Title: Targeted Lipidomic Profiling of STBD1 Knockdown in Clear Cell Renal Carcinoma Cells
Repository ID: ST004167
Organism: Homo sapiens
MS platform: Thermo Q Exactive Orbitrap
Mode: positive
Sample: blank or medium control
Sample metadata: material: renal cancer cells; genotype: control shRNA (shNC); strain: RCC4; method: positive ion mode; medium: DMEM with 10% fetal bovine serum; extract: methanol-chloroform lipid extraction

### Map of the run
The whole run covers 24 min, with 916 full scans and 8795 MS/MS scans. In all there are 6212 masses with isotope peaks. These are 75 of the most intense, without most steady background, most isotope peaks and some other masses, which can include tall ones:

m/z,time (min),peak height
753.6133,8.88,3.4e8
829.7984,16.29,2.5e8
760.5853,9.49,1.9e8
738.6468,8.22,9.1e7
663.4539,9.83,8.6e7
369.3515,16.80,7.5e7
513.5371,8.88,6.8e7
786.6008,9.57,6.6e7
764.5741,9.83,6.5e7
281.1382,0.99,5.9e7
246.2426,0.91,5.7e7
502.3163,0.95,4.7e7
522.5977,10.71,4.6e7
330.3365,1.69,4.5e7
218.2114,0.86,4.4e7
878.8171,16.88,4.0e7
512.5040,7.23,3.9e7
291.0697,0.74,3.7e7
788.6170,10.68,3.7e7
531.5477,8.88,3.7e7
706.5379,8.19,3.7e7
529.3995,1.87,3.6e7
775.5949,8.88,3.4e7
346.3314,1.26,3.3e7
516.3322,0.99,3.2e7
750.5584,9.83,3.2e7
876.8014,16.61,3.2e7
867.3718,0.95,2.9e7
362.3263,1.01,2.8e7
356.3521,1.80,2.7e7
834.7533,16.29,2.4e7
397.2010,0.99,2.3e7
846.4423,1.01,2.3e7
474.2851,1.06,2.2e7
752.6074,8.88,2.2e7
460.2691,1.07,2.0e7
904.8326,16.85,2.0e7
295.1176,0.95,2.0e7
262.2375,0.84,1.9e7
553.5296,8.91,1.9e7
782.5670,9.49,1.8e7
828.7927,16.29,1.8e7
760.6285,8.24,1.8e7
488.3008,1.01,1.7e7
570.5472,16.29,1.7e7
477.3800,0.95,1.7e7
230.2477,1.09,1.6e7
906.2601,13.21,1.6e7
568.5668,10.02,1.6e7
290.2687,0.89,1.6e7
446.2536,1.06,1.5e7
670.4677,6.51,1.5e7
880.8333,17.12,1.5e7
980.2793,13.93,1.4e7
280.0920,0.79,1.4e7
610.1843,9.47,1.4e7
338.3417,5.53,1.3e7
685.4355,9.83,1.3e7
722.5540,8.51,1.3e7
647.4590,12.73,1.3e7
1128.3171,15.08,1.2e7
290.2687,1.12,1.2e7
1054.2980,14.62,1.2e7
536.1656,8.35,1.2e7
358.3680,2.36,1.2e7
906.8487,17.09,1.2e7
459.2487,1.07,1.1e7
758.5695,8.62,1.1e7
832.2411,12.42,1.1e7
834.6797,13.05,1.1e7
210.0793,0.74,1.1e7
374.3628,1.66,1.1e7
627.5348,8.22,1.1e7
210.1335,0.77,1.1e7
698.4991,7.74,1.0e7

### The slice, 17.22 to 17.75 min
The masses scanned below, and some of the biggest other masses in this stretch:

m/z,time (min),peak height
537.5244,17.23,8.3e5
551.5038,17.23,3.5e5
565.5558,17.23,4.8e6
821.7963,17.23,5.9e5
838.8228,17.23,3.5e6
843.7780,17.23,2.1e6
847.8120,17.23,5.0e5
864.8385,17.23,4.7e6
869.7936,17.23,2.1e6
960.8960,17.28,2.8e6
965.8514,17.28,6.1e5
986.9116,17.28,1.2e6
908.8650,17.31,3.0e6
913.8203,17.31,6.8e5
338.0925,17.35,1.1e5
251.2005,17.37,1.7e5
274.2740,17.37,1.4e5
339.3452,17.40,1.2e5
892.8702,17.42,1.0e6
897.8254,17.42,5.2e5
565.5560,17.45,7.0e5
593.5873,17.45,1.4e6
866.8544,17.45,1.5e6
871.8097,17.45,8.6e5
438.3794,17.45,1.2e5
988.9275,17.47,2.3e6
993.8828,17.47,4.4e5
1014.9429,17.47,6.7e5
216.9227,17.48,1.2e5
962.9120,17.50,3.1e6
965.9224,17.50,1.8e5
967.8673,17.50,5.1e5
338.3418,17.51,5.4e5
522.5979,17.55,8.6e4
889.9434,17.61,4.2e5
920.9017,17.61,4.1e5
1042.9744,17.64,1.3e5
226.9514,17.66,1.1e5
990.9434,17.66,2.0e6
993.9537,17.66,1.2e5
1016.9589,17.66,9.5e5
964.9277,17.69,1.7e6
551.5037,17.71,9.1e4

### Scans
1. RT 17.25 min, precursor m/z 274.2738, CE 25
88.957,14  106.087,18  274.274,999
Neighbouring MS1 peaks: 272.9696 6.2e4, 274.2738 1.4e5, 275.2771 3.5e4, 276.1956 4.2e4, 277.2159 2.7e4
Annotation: Tentative composition C16H36NO2+. This scan alone may not settle the call.
Annotated peaks:
  106.087 C4H12NO2+
  274.274 C16H36NO2+ precursor

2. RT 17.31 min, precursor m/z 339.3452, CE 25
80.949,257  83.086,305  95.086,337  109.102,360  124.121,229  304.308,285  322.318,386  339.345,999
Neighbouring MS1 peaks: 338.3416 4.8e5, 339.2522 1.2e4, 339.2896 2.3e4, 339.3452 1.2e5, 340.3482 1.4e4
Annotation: Composition C22H44NO+; not identified further. The selected precursor is its M+1 isotope peak.

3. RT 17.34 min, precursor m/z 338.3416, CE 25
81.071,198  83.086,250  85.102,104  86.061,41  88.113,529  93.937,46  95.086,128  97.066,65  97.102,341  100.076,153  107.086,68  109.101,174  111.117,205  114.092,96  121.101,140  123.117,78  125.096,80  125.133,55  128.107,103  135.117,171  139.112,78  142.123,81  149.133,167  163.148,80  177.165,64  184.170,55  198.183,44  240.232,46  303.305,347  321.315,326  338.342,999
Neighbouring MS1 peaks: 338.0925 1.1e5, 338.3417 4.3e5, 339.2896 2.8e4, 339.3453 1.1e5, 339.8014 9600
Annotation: Likely formula C22H43NO ([M+H]+, ion C22H44NO+). Class: Fatty Acyls.
Annotated peaks:
  81.071 C6H9+
  83.086 C6H11+
  85.102 C6H13+
  86.061 C4H8NO+
  88.113 C5H14N+
  95.086 C7H11+
  97.066 C6H9O+
  97.102 C7H13+
  100.076 C5H10NO+
  107.086 C8H11+
  109.101 C8H13+
  111.117 C8H15+
  114.092 C6H12NO+
  121.101 C9H13+
  123.117 C9H15+
  125.096 C8H13O+
  125.133 C9H17+
  128.107 C7H14NO+
  135.117 C10H15+
  139.112 C9H15O+
  142.123 C8H16NO+
  149.133 C11H17+
  177.165 C13H21+
  184.170 C11H22NO+
  338.342 C22H44NO+ precursor

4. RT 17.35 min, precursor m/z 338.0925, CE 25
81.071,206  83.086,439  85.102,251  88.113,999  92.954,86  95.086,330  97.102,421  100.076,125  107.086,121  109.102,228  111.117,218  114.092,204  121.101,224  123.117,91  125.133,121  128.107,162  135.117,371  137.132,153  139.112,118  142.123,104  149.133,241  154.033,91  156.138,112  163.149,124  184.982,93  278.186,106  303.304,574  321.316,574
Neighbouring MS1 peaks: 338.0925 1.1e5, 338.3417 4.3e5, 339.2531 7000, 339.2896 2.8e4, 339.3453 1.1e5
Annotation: Fragments with one fitting formula: 142.123 C8H16NO+, 139.112 C9H15O+, 135.117 C10H15+, 125.133 C9H17+, 121.101 C9H13+, 114.092 C6H12NO+, 111.117 C8H15+, 109.102 C8H13+, 107.086 C8H11+, 100.076 C5H10NO+, 97.102 C7H13+, 95.086 C7H11+, 88.113 C5H14N+, 85.102 C6H13+, 83.086 C6H11+, 81.071 C6H9+. No formula scored well. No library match. The spectrum may be mixed.

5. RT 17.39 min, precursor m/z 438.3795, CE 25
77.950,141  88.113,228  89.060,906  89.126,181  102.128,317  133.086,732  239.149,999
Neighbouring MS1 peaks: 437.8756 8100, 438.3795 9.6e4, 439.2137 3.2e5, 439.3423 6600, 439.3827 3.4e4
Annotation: Composition C23H52NO6+; not identified further. Class: Organooxygen compounds.

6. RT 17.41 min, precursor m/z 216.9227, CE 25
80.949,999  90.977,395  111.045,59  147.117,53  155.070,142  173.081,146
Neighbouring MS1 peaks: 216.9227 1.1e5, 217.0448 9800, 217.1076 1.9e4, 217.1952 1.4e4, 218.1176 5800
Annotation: Reads as salt cluster ion (C2H2O4ClNa4+).

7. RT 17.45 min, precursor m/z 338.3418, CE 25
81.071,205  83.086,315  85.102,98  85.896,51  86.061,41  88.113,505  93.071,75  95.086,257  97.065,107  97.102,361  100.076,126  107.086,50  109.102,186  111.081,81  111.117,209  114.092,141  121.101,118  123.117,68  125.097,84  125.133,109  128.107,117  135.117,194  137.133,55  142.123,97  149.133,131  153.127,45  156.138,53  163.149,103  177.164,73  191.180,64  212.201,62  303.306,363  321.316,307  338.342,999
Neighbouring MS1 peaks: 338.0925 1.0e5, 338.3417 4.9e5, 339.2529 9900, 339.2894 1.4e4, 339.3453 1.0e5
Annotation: Likely formula C22H43NO ([M+H]+, ion C22H44NO+). Class: Fatty Acyls.
Annotated peaks:
  81.071 C6H9+
  83.086 C6H11+
  85.102 C6H13+
  86.061 C4H8NO+
  88.113 C5H14N+
  93.071 C7H9+
  95.086 C7H11+
  97.065 C6H9O+
  97.102 C7H13+
  100.076 C5H10NO+
  107.086 C8H11+
  109.102 C8H13+
  111.081 C7H11O+
  111.117 C8H15+
  114.092 C6H12NO+
  121.101 C9H13+
  123.117 C9H15+
  125.097 C8H13O+
  125.133 C9H17+
  128.107 C7H14NO+
  135.117 C10H15+
  137.133 C10H17+
  142.123 C8H16NO+
  149.133 C11H17+
  153.127 C10H17O+
  156.138 C9H18NO+
  163.149 C12H19+
  177.164 C13H21+
  212.201 C13H26NO+
  303.306 C22H39+
  338.342 C22H44NO+ precursor

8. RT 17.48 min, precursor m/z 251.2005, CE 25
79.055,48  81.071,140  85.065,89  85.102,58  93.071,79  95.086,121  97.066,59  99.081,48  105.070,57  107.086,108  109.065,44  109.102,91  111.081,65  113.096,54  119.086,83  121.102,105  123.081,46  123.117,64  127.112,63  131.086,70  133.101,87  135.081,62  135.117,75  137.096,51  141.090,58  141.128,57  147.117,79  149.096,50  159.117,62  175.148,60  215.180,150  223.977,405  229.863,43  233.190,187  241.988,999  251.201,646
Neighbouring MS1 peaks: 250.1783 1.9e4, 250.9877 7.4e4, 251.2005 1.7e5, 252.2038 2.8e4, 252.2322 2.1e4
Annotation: Composition C16H27O2+; not identified further.

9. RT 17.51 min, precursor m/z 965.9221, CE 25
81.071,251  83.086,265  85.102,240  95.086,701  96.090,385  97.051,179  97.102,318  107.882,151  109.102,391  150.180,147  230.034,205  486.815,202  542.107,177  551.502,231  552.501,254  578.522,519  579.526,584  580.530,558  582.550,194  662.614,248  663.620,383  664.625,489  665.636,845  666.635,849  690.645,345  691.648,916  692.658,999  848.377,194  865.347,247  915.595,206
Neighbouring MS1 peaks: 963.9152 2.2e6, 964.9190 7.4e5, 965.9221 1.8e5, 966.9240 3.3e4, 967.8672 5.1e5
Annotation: Composition C60H121N2O6+; not identified further. Another ion of the same compound would help confirm this.
Annotated peaks:
  81.071 C6H9+
  83.086 C6H11+
  85.102 C6H13+
  95.086 C7H11+
  97.102 C7H13+
  109.102 C8H13+
  552.501 C34H66NO4+
  582.550 C36H72NO4+
  664.625 C42H82NO4+
  692.658 C44H86NO4+

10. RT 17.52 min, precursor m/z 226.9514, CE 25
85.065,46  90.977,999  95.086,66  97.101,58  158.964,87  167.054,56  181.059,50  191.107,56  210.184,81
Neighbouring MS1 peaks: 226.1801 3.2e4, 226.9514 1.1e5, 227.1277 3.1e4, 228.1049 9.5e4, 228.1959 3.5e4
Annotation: Reads as salt cluster ion.

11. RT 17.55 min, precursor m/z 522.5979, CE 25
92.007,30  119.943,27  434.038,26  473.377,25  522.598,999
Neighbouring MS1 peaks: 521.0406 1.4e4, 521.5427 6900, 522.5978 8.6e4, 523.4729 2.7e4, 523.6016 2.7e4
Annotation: Tentative composition C36H76N+.

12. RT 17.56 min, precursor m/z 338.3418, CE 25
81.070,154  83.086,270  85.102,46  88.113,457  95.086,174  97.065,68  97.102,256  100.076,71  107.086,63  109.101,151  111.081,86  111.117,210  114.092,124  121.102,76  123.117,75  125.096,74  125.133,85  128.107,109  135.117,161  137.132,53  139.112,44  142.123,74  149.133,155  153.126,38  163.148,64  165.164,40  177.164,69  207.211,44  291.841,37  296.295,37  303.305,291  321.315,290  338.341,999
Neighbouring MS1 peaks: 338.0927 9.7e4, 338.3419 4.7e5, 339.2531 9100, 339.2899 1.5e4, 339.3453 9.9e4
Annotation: Likely formula C22H43NO ([M+H]+, ion C22H44NO+). Class: Fatty Acyls.
Annotated peaks:
  81.070 C6H9+
  83.086 C6H11+
  85.102 C6H13+
  88.113 C5H14N+
  95.086 C7H11+
  97.065 C6H9O+
  97.102 C7H13+
  100.076 C5H10NO+
  107.086 C8H11+
  109.101 C8H13+
  111.081 C7H11O+
  111.117 C8H15+
  114.092 C6H12NO+
  121.102 C9H13+
  123.117 C9H15+
  125.096 C8H13O+
  125.133 C9H17+
  128.107 C7H14NO+
  135.117 C10H15+
  137.132 C10H17+
  139.112 C9H15O+
  142.123 C8H16NO+
  149.133 C11H17+
  163.148 C12H19+
  165.164 C12H21+
  207.211 C15H27+
  338.341 C22H44NO+ precursor

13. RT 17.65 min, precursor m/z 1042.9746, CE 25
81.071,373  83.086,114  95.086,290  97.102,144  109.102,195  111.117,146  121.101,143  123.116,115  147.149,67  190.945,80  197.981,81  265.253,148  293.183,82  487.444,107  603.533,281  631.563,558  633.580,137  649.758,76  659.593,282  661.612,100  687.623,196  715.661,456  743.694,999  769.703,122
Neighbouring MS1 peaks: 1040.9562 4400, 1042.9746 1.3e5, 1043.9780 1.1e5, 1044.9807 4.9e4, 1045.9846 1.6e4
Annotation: Tentative composition C67H128NO6+.
Annotated peaks:
  81.071 C6H9+
  83.086 C6H11+
  95.086 C7H11+
  97.102 C7H13+
  109.102 C8H13+
  111.117 C8H15+
  121.101 C9H13+
  715.661 C47H87O4+
  743.694 C49H91O4+

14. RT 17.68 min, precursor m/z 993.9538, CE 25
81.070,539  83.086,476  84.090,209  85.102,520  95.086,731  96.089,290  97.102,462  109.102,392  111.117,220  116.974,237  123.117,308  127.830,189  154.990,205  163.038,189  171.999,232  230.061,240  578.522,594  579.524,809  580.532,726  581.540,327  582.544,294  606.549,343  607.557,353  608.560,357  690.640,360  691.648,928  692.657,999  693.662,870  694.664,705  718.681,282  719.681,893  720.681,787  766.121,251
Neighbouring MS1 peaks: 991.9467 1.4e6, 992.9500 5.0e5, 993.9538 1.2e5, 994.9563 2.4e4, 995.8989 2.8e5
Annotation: Composition C62H125N2O6+; not identified further. Another ion of the same compound would help confirm this.
Annotated peaks:
  81.070 C6H9+
  83.086 C6H11+
  85.102 C6H13+
  95.086 C7H11+
  97.102 C7H13+
  109.102 C8H13+
  111.117 C8H15+
  123.117 C9H15+
  580.532 C36H70NO4+
  692.657 C44H86NO4+

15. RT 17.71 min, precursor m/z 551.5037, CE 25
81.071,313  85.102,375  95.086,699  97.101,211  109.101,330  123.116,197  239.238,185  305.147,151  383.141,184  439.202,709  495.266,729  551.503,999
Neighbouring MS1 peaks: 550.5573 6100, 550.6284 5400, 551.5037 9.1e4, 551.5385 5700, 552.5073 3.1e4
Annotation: Composition C35H67O4+; not identified further. Class: Glycerolipids.
Annotated peaks:
  81.071 C6H9+
  85.102 C6H13+
  95.086 C7H11+
  97.101 C7H13+
  109.101 C8H13+
  239.238 C16H31O+
  551.503 C35H67O4+ precursor

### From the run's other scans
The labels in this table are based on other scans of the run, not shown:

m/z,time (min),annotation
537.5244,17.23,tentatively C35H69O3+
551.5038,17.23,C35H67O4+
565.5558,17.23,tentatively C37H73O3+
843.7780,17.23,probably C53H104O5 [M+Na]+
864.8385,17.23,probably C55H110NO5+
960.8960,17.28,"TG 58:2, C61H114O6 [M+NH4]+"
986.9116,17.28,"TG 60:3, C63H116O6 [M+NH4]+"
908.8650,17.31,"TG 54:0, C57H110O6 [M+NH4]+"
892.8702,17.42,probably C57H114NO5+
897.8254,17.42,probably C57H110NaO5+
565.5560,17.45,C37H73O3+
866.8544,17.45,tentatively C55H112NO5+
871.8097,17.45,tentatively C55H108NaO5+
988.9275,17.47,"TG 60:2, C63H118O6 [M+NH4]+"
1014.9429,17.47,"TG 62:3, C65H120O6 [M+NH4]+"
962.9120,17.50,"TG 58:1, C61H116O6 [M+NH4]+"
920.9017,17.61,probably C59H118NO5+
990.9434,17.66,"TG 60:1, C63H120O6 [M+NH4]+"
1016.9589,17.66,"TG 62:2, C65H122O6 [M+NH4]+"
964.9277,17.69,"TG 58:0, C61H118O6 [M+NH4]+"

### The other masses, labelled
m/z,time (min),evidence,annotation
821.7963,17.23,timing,probably [M+H]+ of the molecule that gives 843.7780 (C53H104O5)
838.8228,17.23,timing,probably [M+NH4]+ of the molecule that gives 843.7780 (C53H104O5)
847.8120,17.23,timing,probably [M+H]+ of the molecule that gives 864.8385 (C55H106O5)
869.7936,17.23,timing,probably [M+Na]+ of the molecule that gives 864.8385 (C55H106O5)
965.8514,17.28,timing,probably [M+Na]+ of the molecule that gives 960.8960 (TG 58:2)
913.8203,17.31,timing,probably [M+Na]+ of the molecule that gives 908.8650 (TG 54:0)
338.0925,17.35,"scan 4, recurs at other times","unassigned (perhaps background, or a peak's tail)"
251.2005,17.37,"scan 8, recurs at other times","probably C16H27O2+ (perhaps background, or a peak's tail)"
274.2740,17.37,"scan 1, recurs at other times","tentatively C16H36NO2+ (perhaps background, or a peak's tail)"
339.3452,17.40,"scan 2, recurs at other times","perhaps an isotope peak of C22H44NO+ (perhaps background, or a peak's tail)"
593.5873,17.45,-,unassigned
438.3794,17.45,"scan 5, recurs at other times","C23H52NO6+ (perhaps background, or a peak's tail)"
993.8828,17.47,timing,probably [M+Na]+ of the molecule that gives 988.9275 (TG 60:2)
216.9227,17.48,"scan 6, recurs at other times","probably a salt cluster ion (perhaps background, or a peak's tail)"
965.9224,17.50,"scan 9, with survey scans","probably an isotope peak of 962.9120, and not the ion that its scan alone suggests"
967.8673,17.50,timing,probably [M+Na]+ of the molecule that gives 962.9120 (TG 58:1)
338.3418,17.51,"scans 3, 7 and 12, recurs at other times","probably C22H43NO [M+H]+ (perhaps background, or a peak's tail)"
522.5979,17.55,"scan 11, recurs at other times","tentatively C36H76N+ (perhaps background, or a peak's tail)"
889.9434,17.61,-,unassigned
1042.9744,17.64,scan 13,tentatively C67H128NO6+
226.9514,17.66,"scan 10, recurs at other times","probably a salt cluster ion (perhaps background, or a peak's tail)"
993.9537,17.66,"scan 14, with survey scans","probably an isotope peak of 990.9434, and not the ion that its scan alone suggests"
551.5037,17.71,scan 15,C35H67O4+

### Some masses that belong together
- At 17.23 min, 3 masses probably come from one molecule, C53H104O5: 843.7780 [M+Na]+, 821.7963 [M+H]+ and 838.8228 [M+NH4]+.
- At 17.23 min, 3 masses probably come from one molecule, C55H106O5: 864.8385 [M+NH4]+, 847.8120 [M+H]+ and 869.7936 [M+Na]+.
- At 17.28 min, 2 masses probably come from one molecule, TG 58:2 (C61H114O6): 960.8960 [M+NH4]+ and 965.8514 [M+Na]+.
- At 17.31 min, 2 masses probably come from one molecule, TG 54:0 (C57H110O6): 908.8650 [M+NH4]+ and 913.8203 [M+Na]+.
- At 17.47 min, 2 masses probably come from one molecule, TG 60:2 (C63H118O6): 988.9275 [M+NH4]+ and 993.8828 [M+Na]+.
- At 17.50 min, 2 masses probably come from one molecule, TG 58:1 (C61H116O6): 962.9120 [M+NH4]+ and 967.8673 [M+Na]+.